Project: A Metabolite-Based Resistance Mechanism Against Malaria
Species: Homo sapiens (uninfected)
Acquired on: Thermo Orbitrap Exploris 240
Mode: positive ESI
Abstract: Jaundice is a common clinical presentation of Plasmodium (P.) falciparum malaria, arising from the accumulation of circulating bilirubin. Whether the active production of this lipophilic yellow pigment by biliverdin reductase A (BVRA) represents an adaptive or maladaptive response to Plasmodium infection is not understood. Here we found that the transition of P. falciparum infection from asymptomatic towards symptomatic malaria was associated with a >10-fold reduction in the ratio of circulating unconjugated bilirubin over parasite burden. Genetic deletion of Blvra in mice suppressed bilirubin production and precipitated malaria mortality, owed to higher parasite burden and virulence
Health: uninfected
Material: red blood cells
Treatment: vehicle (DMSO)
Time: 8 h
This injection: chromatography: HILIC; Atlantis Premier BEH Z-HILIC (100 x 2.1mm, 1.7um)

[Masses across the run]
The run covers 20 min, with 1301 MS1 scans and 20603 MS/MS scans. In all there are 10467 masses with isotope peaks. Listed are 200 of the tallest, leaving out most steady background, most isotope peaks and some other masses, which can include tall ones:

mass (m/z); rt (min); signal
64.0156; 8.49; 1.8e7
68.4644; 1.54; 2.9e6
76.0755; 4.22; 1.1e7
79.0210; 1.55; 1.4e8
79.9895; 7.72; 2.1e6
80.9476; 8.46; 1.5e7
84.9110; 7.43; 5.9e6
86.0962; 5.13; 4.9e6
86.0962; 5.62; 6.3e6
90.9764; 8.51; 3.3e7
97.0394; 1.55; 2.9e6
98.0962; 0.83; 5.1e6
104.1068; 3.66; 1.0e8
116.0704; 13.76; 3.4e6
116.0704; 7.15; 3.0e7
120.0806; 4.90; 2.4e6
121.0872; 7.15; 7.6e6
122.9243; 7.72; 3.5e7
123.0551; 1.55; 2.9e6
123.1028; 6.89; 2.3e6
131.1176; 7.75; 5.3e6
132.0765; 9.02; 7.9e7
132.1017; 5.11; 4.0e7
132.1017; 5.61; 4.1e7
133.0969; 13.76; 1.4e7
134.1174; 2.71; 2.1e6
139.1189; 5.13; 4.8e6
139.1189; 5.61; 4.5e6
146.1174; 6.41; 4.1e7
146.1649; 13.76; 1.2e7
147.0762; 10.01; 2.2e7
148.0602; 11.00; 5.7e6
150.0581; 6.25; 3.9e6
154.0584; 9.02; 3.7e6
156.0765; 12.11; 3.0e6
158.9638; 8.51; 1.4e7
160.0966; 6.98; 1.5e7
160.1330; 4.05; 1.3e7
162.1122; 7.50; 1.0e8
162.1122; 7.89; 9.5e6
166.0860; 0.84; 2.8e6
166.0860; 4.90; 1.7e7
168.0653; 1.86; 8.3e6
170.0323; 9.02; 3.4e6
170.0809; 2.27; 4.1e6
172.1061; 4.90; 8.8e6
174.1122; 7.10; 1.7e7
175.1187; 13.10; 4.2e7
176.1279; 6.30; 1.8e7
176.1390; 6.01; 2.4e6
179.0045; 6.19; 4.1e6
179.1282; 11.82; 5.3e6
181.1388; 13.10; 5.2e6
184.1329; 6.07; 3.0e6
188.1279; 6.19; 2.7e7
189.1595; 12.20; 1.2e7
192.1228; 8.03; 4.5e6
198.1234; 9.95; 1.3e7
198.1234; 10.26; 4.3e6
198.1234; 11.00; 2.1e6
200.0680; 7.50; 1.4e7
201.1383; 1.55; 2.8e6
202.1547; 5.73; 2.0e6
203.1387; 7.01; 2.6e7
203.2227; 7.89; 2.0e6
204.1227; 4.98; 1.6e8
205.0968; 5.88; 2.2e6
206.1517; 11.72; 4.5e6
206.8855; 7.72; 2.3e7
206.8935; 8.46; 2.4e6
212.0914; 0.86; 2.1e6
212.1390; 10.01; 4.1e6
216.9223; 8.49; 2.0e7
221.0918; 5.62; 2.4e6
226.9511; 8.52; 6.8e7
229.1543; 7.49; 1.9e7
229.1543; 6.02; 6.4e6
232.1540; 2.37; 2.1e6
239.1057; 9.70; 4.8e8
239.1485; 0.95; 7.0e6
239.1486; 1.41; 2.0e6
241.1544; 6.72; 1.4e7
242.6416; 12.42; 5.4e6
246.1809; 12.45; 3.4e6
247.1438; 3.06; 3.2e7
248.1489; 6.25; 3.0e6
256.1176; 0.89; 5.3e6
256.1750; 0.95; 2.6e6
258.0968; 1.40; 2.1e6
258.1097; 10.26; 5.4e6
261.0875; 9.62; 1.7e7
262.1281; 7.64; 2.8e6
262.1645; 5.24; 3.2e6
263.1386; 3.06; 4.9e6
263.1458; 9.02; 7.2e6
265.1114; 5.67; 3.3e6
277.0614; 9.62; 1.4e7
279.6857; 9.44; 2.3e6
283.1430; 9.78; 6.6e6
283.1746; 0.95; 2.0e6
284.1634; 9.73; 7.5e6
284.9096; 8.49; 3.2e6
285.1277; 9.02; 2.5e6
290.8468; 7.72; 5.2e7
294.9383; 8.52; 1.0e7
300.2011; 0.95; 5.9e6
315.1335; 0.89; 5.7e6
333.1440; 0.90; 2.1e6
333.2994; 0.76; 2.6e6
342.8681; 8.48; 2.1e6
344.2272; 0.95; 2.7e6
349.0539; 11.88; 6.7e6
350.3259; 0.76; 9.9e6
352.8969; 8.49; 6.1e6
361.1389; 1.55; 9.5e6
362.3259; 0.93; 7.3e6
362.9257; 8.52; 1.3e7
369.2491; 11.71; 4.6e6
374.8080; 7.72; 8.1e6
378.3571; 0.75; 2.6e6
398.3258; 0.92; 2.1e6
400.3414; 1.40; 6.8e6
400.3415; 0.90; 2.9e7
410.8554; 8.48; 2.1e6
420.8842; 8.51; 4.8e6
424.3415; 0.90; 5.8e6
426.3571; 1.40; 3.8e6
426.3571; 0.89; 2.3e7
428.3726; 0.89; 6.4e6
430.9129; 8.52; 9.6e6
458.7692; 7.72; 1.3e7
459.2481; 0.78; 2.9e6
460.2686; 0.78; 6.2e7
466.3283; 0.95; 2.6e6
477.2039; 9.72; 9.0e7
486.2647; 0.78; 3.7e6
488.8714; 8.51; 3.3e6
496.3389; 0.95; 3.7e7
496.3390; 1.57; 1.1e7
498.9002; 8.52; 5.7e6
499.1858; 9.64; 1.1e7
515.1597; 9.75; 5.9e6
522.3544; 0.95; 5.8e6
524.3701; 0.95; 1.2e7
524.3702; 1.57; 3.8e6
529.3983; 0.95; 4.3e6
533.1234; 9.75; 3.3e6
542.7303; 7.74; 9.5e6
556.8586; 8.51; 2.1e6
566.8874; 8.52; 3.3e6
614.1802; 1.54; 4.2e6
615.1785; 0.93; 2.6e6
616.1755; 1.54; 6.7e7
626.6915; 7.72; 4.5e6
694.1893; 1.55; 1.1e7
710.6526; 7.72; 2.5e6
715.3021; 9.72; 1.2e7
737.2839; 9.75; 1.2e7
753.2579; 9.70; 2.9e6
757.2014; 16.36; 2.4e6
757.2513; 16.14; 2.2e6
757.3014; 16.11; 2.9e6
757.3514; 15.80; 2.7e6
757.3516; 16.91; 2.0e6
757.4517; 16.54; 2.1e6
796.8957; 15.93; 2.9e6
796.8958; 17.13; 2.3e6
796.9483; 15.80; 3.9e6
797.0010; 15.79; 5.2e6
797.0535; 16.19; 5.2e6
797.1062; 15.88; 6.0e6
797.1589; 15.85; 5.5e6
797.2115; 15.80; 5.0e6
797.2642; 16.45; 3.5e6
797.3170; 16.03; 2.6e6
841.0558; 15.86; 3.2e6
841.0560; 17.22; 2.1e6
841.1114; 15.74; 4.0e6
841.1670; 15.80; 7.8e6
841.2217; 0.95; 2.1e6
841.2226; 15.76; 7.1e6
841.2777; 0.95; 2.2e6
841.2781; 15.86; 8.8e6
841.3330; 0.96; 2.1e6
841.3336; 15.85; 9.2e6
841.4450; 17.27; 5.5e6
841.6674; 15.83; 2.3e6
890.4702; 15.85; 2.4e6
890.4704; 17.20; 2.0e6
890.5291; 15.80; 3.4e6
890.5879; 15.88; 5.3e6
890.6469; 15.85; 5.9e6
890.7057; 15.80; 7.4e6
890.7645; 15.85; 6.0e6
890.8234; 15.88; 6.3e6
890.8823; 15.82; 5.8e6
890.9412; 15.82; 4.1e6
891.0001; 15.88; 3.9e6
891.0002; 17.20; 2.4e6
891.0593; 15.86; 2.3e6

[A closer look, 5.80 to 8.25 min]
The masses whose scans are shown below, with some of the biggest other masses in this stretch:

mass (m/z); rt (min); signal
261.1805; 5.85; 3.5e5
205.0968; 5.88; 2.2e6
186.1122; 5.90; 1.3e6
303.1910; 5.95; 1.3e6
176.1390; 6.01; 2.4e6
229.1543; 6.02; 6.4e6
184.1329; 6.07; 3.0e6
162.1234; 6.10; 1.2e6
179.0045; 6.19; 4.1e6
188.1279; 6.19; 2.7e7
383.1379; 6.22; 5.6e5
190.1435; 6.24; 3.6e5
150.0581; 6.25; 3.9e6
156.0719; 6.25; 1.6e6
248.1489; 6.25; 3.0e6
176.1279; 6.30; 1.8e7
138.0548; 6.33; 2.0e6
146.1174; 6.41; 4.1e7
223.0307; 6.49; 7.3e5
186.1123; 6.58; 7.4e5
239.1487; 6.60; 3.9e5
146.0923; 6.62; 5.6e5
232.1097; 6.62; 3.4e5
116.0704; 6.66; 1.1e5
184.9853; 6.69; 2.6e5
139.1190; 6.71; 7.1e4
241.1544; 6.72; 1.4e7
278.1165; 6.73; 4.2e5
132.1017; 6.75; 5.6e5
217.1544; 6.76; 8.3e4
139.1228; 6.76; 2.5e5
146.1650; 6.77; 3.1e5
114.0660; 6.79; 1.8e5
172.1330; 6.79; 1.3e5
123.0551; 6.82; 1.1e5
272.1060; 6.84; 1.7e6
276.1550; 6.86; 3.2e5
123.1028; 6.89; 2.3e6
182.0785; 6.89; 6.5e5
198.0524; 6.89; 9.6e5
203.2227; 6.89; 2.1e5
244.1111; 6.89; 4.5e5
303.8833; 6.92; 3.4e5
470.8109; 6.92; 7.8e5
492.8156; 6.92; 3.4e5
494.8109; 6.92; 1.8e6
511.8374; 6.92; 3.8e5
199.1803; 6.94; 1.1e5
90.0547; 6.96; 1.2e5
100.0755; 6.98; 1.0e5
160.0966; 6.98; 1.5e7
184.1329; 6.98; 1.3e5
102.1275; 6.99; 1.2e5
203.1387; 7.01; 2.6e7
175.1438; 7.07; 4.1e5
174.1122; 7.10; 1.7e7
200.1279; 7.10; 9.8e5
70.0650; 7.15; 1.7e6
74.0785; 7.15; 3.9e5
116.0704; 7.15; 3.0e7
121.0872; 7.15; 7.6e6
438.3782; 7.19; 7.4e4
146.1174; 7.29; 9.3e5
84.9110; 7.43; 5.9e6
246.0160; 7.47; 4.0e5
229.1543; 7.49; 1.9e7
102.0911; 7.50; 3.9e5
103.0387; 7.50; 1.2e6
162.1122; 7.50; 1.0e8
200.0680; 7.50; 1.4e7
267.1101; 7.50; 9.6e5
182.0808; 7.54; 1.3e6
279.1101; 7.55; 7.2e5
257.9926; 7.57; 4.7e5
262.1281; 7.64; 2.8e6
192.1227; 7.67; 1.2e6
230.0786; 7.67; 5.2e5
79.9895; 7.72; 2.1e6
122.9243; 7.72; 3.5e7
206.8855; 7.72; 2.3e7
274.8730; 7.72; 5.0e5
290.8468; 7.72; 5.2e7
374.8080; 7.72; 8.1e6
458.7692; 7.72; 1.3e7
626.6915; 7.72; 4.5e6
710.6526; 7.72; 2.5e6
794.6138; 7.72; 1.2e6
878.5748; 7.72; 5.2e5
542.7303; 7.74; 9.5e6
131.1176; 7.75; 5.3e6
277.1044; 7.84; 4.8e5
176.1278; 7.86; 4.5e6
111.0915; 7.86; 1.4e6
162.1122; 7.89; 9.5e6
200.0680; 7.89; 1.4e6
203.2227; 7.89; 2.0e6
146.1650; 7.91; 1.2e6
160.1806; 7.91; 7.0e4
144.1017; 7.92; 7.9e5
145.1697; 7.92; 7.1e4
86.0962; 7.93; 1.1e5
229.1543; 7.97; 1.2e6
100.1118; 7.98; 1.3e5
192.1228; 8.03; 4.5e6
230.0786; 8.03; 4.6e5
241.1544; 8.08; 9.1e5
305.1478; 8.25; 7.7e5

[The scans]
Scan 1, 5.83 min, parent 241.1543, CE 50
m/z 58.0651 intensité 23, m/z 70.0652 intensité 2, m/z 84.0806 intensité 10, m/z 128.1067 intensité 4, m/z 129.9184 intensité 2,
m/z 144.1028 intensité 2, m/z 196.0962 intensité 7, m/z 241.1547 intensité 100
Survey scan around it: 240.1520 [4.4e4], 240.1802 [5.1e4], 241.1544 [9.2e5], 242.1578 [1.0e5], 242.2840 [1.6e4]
Ion formula C12H21N2O3+; adduct and structure open. Confidence 1.00. Class: Carboxylic acids and derivatives.

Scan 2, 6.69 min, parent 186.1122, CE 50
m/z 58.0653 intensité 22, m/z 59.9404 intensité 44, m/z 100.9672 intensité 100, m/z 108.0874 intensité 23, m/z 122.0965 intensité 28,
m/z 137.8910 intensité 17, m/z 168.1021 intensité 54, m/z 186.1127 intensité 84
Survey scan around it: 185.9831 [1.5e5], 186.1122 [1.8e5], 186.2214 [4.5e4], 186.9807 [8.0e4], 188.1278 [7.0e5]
Neutral losses: H2O to 168.1021. Tentative composition C9H16NO3+. The spectrum may be mixed.

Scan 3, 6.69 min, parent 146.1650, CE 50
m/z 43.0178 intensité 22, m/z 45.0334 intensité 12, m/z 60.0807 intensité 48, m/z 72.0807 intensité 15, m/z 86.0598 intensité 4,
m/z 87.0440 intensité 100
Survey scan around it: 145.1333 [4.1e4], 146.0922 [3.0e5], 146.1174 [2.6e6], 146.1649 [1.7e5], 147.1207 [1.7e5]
Ion formula C7H20N3+; adduct and structure open. The spectrum may be mixed.

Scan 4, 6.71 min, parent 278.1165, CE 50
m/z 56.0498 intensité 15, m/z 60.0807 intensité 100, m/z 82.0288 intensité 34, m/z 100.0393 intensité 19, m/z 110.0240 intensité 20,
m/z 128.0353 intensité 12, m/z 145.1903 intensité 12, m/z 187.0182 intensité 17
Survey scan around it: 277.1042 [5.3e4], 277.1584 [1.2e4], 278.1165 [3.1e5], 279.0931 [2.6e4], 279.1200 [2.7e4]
Tentative composition C10H20N3O4S+. A better scan would help confirm this. Confidence 0.75.

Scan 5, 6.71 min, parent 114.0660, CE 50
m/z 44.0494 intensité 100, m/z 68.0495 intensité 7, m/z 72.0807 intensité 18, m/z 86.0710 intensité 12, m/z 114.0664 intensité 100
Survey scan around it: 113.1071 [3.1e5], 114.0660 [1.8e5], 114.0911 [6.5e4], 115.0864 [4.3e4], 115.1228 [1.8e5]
Neutral losses: CO to 86.0710. [M+H]+ of C4H7N3O, probably Creatinine, CN1CC(=O)NC1=N. Confidence 0.86. Class: Carboxylic acids and derivatives.
Possible structures for C4H7N3O [M+H]+ (probability):
- Creatinine, CN1CC(=O)NC1=N (0.86)
- none of these (0.14)

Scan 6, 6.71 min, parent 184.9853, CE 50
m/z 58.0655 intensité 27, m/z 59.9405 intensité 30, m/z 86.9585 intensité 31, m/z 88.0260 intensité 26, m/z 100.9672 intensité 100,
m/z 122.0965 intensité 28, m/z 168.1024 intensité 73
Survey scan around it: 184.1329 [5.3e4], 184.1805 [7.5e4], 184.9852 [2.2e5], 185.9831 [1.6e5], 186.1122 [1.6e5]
Reads as inorganic or metal-containing ion. A better scan would help confirm this. Confidence 0.78.

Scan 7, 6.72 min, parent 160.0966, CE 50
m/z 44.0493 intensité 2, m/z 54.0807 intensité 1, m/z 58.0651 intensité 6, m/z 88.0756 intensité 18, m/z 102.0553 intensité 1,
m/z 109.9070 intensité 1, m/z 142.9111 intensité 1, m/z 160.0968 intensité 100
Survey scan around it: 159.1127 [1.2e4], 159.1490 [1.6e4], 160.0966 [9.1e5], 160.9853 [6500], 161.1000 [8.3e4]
[M+H]+ of C7H13NO3, probably Betonicine, C[N+]1(C)CC(O)CC1C(=O)[O-]. Confidence 0.86.
Possible structures (probability):
- Betonicine, C[N+]1(C)CC(O)CC1C(=O)[O-] as [M+H]+ (0.86)
- 4-methyl-1,4-oxazepane-6-carboxylic acid, CN1CCOCC(C(=O)O)C1 as [M+H]+ (0.05)
- 4-hydroxy-1,1-dimethyl-3-pyrrolidin-1-iumcarboxylic acid, C[N+]1(C)CC(O)C(C(=O)O)C1 as [M]+ (0.04)
- none of these (0.05)

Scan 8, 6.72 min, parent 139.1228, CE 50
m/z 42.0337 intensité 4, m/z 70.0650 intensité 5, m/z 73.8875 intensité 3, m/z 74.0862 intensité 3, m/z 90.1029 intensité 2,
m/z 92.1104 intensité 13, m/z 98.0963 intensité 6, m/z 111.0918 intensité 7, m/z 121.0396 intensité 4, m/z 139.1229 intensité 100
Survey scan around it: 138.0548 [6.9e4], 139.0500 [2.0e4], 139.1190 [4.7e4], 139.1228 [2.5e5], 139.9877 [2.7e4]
Neutral losses: C2H4 to 111.0918. Ion formula C8H15N2+; adduct and structure open.

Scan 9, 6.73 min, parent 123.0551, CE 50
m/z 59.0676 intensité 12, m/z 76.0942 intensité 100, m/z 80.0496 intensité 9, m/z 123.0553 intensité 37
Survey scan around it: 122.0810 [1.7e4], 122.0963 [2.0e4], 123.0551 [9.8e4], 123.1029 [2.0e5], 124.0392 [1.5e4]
Tentative composition C6H7N2O+. Much of the strong signal is not assigned to this ion. The spectrum may be mixed.

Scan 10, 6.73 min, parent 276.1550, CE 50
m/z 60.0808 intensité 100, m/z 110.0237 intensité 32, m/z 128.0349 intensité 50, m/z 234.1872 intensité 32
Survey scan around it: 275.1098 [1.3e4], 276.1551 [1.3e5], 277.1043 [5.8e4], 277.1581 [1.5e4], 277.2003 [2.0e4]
Tentative composition C11H22N3O5+. Confidence 0.64.

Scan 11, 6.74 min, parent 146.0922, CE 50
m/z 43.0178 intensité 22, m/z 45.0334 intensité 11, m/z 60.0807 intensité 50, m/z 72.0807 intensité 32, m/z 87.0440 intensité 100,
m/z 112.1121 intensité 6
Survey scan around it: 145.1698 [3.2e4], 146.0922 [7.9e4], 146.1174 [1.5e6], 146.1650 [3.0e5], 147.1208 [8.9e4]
[M+H]+ of C5H11N3O2; best candidate, uncertain: 4-guanidinobutanoic acid, NC(N)=NCCCC(=O)O. Confidence 0.63. The spectrum may be mixed.
Possible structures for C5H11N3O2 [M+H]+ (probability):
- 4-guanidinobutanoic acid, NC(N)=NCCCC(=O)O (0.63)
- none of these (0.37)

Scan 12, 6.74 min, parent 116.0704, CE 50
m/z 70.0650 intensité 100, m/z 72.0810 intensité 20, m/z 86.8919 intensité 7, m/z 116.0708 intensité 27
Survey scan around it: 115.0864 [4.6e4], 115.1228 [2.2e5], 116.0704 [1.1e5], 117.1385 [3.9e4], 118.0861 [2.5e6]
Neutral losses: CO2 to 72.0810, CH2O2 to 70.0650. C5H10NO2+; most likely C5H9NO2 as [M+H]+. No structure assigned. Confidence 0.84. Class: Carboxylic acids and derivatives.
Possible structures for C5H9NO2 [M+H]+ (probability):
- Proline, O=C(O)C1CCCN1 (0.37)
- 3-amino-4,4-dimethyloxetan-2-one, CC1(C)OC(=O)C1N (0.03)
- none of these (0.60)

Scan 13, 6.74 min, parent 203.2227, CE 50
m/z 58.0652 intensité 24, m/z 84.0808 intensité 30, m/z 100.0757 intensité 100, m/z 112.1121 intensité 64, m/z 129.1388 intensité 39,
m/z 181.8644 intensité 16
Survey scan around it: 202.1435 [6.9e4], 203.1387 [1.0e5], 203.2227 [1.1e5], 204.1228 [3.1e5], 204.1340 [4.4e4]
Ion formula C10H27N4+; adduct and structure open. A better scan would help confirm this. The spectrum may be mixed.

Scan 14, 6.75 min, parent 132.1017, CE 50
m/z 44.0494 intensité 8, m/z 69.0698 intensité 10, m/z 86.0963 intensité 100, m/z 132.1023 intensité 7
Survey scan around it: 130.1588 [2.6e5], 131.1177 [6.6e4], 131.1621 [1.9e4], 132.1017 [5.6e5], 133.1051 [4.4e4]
Neutral losses: CH2O2 to 86.0963. Likely Leucine, CC(C)CC(N)C(=O)O or a close isomer (C6H13NO2, [M+H]+). Confidence 0.82. Class: Carboxylic acids and derivatives.

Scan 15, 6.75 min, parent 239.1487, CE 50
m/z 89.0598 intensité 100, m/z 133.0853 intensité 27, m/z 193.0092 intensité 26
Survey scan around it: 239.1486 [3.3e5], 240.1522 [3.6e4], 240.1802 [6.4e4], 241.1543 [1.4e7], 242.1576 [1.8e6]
C10H23O6+; most likely C10H22O6 as [M+H]+. No structure assigned. Confidence 0.75.
Possible structures for C10H22O6 [M+H]+ (probability):
- pentaethylene glycol, OCCOCCOCCOCCOCCO (0.46)
- none of these (0.54)

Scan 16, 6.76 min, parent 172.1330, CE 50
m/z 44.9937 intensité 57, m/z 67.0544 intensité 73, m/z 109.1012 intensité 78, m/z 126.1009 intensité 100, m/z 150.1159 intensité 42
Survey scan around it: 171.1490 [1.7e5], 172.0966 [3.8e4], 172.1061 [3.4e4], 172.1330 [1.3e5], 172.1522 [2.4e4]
Ion formula C9H18NO2+; adduct and structure open. Much of the strong signal is not assigned to this ion.

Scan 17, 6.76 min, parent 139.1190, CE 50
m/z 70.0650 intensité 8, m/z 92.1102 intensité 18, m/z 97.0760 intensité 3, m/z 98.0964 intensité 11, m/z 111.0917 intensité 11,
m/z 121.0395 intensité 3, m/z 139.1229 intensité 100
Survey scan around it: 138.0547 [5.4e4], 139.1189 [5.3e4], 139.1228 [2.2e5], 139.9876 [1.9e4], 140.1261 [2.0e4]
Formula: undetermined. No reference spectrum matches. The spectrum may be mixed.

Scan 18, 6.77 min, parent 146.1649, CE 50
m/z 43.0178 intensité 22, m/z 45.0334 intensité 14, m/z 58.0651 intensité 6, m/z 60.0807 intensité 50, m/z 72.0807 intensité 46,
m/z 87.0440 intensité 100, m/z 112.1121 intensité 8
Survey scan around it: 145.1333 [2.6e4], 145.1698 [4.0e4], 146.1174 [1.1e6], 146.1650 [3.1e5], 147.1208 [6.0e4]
Ion formula C7H20N3+; adduct and structure open. The spectrum may be mixed.

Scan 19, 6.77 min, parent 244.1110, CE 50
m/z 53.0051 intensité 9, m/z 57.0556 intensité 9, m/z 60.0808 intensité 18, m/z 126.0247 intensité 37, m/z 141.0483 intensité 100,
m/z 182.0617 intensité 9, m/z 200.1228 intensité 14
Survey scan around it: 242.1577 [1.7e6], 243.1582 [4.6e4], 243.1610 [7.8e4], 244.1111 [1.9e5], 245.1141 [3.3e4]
[M+H]+ of C10H17N3O2S, probably S-methyl-ergothioneine, CSc1ncc(CC(C(=O)[O-])[N+](C)(C)C)[nH]1. Confidence 0.80.
Possible structures for C10H17N3O2S [M+H]+ (probability):
- S-methyl-ergothioneine, CSc1ncc(CC(C(=O)[O-])[N+](C)(C)C)[nH]1 (0.80)
- none of these (0.20)

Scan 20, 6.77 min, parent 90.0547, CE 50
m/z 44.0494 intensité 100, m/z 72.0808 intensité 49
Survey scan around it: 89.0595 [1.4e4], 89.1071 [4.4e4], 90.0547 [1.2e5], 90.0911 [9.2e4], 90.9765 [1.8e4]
Neutral losses: CH2O2 to 44.0494. [M+H]+ of C3H7NO2; best candidate, uncertain: Alanine, CC(N)C(=O)O. Confidence 0.50. Class: Carboxylic acids and derivatives.
Possible structures for C3H7NO2 [M+H]+ (probability):
- Alanine, CC(N)C(=O)O (0.50)
- Sarcosine, CNCC(=O)O (0.13)
- none of these (0.37)

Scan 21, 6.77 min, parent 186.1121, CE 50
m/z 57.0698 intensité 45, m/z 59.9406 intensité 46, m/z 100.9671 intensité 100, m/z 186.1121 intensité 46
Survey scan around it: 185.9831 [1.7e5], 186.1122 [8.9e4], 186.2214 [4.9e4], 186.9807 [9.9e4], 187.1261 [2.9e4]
Neutral losses: C5H7NO3 to 57.0698. Ion formula C9H16NO3+; adduct and structure open. A better scan would help confirm this. Much of the strong signal is not assigned to this ion. The spectrum may be mixed.

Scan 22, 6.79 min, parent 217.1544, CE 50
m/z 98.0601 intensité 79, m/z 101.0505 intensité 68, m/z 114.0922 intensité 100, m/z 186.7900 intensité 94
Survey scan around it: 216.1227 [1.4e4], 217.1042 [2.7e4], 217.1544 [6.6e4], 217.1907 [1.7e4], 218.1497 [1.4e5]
Tentative composition C10H21N2O3+. A better scan would help confirm this. Confidence 0.77.

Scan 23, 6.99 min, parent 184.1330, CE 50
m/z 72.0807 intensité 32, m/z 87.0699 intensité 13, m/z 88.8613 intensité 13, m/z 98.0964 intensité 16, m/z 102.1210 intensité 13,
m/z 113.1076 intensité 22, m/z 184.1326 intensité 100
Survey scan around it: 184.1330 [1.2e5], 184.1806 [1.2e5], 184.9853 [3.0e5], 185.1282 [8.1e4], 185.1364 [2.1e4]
Ion formula C10H18NO2+; adduct and structure open. The spectrum may be mixed.

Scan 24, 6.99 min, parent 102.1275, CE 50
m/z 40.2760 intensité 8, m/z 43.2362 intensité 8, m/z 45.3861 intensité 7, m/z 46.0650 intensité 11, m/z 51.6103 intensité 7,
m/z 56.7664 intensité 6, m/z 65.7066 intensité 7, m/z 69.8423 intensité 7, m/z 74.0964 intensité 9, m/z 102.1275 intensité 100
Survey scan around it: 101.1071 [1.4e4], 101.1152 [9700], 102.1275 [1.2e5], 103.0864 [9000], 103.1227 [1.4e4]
Neutral losses: C2H4 to 74.0964, C4H8 to 46.0650. Ion formula C6H16N+; adduct and structure open. A better scan would help confirm this.

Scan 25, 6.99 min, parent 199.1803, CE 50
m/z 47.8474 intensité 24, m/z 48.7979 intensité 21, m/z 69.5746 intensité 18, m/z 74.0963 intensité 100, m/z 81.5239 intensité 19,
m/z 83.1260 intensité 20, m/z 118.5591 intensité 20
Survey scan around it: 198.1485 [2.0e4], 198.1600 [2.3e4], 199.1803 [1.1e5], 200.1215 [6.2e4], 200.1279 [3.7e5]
Ion formula C11H23N2O+; adduct and structure open. A better scan would help confirm this. Much of the strong signal is not assigned to this ion.

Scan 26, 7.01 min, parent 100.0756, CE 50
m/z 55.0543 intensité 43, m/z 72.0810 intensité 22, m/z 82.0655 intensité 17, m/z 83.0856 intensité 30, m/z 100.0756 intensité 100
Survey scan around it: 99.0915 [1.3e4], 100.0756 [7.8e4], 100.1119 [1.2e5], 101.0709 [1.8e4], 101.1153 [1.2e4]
Neutral losses: H2O to 82.0655, CO to 72.0810, CH3NO to 55.0543. C5H10NO+; most likely C5H9NO as [M+H]+. No structure assigned. Confidence 0.76. The spectrum may be mixed.
Possible structures for C5H9NO [M+H]+ (probability):
- 1-Formylpyrrolidine, O=CN1CCCC1 (0.13)
- none of these (0.87)

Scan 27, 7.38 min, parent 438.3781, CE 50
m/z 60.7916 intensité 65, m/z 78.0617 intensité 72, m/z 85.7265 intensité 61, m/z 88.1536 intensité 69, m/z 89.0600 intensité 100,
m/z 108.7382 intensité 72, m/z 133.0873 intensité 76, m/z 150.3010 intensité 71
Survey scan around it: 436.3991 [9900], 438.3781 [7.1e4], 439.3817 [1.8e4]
Tentative composition C23H52NO6+. Much of the strong signal is not assigned to this ion.

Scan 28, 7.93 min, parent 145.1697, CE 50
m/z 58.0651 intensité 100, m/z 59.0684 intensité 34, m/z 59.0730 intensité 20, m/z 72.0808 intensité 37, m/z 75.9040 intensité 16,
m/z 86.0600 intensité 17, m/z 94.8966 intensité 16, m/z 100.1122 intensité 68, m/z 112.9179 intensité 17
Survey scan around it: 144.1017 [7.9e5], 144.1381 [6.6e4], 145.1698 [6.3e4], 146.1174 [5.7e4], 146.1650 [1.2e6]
Ion formula C8H21N2+; adduct and structure open. Confidence 1.00. Class: Organonitrogen compounds.

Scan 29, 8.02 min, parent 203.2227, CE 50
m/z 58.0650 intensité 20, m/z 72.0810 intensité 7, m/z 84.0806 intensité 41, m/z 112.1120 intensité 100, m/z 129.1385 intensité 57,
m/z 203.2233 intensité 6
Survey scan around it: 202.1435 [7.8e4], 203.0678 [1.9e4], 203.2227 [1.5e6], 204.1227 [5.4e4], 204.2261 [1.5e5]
[M+H]+ of Spermine (C10H26N4); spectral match. C(CCNCCCN)CNCCCN

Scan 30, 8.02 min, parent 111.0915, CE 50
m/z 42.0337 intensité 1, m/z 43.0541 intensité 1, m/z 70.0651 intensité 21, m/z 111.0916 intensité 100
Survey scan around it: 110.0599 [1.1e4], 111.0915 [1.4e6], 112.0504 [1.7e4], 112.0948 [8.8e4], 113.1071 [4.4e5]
Ion formula C6H11N2+; adduct and structure open. Confidence 0.99.

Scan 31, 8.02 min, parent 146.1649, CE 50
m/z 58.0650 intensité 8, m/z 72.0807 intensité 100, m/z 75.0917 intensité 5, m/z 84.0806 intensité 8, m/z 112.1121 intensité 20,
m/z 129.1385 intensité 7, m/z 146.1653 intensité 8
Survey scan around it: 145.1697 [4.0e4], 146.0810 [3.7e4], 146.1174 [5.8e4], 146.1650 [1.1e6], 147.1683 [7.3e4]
[M+H]+, C7H19N3, NCCCCNCCCN, spermidine [level 2]

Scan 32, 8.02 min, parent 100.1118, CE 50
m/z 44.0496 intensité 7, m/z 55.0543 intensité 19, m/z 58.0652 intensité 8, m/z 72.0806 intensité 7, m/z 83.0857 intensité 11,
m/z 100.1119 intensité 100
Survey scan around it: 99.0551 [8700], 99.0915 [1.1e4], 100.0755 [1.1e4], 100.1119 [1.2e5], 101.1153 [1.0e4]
Ion formula C6H14N+; adduct and structure open. Confidence 1.00.

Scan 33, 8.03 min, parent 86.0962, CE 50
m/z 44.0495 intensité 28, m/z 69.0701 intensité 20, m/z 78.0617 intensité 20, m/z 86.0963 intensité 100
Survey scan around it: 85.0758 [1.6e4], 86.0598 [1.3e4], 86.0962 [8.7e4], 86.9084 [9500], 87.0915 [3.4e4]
Ion formula C5H12N+; adduct and structure open. May be an in-source fragment. Confidence 1.00.

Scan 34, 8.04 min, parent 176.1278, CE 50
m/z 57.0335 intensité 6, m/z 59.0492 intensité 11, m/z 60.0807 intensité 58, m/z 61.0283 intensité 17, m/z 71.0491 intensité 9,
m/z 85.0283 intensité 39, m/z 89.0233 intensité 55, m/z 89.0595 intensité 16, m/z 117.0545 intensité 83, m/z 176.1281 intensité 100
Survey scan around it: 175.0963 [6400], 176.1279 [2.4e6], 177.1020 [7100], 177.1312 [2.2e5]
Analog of Carnitine (C[N+](C)(C)CC(O)CC(=O)[O-]); mass difference +14.0157, +CH2. Formula C8H17NO3, [M+H]+. The scaffold is a hypothesis.

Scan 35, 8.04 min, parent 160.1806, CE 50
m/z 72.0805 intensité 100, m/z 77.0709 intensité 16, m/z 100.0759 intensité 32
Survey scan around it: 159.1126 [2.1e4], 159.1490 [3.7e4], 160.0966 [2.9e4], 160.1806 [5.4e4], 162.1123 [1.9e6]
Ion formula C8H22N3+; adduct and structure open. Confidence 1.00.

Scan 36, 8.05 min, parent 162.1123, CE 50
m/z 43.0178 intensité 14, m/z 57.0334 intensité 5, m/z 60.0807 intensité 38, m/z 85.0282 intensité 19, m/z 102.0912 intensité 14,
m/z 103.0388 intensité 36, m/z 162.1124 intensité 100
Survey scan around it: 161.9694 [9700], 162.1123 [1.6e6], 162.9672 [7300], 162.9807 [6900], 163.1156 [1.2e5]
Ion formula C7H16NO3+; adduct and structure open. Confidence 1.00. Class: Organonitrogen compounds.

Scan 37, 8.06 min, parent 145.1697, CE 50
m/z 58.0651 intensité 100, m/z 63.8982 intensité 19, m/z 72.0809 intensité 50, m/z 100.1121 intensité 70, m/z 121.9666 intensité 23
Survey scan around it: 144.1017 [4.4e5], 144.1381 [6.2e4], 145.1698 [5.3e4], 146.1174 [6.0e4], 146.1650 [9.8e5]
C8H21N2+; most likely C8H20N2 as [M+H]+. No structure assigned. Confidence 0.97. Class: Organonitrogen compounds.
Possible structures for C8H20N2 [M+H]+ (probability):
- 1-N,1-N,3-N,3-N-tetramethylbutane-1,3-diamine, CC(CCN(C)C)N(C)C (0.12)
- 1-N,3-N-diethylbutane-1,3-diamine, CCNCCC(C)NCC (0.03)
- none of these (0.85)

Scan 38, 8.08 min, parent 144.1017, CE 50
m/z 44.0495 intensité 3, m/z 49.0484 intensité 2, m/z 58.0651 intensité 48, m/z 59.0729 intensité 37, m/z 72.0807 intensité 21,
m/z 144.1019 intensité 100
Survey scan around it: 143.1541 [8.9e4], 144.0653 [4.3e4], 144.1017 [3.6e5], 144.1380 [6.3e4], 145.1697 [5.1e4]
Ion formula C7H14NO2+; adduct and structure open. Confidence 1.00.

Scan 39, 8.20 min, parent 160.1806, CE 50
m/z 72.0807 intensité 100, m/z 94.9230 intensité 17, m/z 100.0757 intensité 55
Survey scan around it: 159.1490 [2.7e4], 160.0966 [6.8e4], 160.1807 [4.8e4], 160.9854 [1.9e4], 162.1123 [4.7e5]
Ion formula C8H22N3+; adduct and structure open. Confidence 0.97. Class: Organonitrogen compounds.

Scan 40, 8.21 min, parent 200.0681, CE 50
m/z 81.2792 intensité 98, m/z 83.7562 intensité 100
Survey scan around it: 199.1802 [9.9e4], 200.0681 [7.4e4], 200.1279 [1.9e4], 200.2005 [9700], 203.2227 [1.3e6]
Ion formula C7H15KNO3+; adduct and structure open. Another ion of the same compound would help confirm this. Much of the strong signal is not assigned to this ion.

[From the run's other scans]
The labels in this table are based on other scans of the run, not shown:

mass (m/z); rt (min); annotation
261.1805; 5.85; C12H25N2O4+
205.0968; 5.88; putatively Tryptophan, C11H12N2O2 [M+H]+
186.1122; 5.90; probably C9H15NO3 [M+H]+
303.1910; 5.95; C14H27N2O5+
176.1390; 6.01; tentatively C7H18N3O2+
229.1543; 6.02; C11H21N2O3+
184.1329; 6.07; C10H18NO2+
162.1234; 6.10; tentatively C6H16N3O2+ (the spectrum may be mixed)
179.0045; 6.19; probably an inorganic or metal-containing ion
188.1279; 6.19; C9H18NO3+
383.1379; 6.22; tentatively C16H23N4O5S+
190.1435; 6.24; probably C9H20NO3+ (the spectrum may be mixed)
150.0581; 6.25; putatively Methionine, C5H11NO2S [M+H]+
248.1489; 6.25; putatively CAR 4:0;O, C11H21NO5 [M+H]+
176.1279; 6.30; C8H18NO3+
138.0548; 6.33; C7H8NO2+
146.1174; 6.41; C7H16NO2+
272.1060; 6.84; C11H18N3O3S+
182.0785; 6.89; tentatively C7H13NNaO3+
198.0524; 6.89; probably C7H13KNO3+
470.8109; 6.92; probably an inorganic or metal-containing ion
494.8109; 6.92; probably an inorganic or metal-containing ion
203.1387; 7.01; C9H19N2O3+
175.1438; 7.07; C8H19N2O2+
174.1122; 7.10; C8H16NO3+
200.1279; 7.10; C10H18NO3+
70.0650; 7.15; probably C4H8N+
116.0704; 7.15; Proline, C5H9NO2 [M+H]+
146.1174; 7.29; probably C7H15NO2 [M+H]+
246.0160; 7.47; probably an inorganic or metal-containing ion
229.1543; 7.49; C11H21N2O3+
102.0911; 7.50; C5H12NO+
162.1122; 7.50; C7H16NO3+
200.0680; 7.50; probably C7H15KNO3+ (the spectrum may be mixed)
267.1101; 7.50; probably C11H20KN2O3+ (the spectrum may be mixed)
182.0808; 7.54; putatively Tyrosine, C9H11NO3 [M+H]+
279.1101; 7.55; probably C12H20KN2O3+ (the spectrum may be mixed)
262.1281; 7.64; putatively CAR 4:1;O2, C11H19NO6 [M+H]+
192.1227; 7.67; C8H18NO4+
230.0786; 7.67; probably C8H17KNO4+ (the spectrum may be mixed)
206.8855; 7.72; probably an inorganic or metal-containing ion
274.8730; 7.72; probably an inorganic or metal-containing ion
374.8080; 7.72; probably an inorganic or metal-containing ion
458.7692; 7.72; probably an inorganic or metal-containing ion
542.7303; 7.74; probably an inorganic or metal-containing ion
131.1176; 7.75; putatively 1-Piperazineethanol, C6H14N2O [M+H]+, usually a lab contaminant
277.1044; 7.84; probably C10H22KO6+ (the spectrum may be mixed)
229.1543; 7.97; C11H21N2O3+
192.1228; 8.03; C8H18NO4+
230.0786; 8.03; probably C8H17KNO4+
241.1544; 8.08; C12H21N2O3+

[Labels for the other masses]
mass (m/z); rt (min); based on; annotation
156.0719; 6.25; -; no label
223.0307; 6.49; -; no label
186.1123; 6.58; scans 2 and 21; tentatively C9H16NO3+ (the spectrum may be mixed)
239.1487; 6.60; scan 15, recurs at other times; probably C10H22O6 [M+H]+ (perhaps background, or a peak's tail)
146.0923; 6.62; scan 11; tentatively 4-guanidinobutanoic acid, C5H11N3O2 [M+H]+ (the spectrum may be mixed)
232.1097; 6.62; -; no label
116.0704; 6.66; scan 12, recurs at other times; probably C5H9NO2 [M+H]+ (perhaps background, or a peak's tail)
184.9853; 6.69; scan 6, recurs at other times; probably an inorganic or metal-containing ion (perhaps background, or a peak's tail)
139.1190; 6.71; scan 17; no label
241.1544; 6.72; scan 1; C12H21N2O3+
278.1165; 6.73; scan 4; tentatively C10H20N3O4S+
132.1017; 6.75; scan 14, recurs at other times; likely Leucine or an isomer, C6H13NO2 [M+H]+ (perhaps background, or a peak's tail)
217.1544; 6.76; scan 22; tentatively C10H21N2O3+
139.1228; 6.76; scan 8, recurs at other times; probably C8H15N2+ (perhaps background, or a peak's tail)
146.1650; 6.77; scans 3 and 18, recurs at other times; probably C7H20N3+ (the spectrum may be mixed) (perhaps background, or a peak's tail)
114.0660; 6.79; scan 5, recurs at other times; likely Creatinine, C4H7N3O [M+H]+ (perhaps background, or a peak's tail)
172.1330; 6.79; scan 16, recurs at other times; probably C9H18NO2+ (the spectrum may be mixed) (perhaps background, or a peak's tail)
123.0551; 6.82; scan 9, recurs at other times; tentatively C6H7N2O+ (the spectrum may be mixed) (perhaps background, or a peak's tail)
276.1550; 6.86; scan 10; tentatively C11H22N3O5+
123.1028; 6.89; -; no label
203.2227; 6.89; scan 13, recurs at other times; probably C10H27N4+ (the spectrum may be mixed) (perhaps background, or a peak's tail)
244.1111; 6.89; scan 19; likely S-methyl-ergothioneine, C10H17N3O2S [M+H]+
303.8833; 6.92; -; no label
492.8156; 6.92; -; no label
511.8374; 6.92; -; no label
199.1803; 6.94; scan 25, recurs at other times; probably C11H23N2O+ (the spectrum may be mixed) (perhaps background, or a peak's tail)
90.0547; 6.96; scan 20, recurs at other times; tentatively Alanine, C3H7NO2 [M+H]+ (perhaps background, or a peak's tail)
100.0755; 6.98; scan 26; probably C5H9NO [M+H]+ (the spectrum may be mixed)
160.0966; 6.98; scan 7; likely Betonicine, C7H13NO3 [M+H]+
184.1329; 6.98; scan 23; probably C10H18NO2+ (the spectrum may be mixed)
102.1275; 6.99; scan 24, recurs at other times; probably C6H16N+ (perhaps background, or a peak's tail)
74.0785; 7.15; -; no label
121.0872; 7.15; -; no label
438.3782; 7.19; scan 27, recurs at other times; tentatively C23H52NO6+ (the spectrum may be mixed) (perhaps background, or a peak's tail)
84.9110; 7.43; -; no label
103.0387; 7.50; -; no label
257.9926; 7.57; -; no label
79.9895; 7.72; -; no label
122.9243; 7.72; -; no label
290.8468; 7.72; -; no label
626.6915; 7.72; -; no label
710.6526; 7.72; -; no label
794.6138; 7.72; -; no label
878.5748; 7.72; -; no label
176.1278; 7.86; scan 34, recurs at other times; probably C8H17NO3 [M+H]+ (perhaps background, or a peak's tail)
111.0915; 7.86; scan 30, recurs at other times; C6H11N2+ (perhaps background, or a peak's tail)
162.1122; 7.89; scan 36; C7H16NO3+
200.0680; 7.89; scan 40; probably C7H15KNO3+ (the spectrum may be mixed)
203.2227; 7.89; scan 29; putatively Spermine, C10H26N4 [M+H]+
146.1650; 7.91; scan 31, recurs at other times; putatively spermidine, C7H19N3 [M+H]+ (perhaps background, or a peak's tail)
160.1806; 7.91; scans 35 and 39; C8H22N3+
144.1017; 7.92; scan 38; C7H14NO2+
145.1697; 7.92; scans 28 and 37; probably C8H20N2 [M+H]+
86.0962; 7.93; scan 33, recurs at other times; C5H12N+ (perhaps background, or a peak's tail)
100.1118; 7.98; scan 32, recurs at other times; C6H14N+ (perhaps background, or a peak's tail)
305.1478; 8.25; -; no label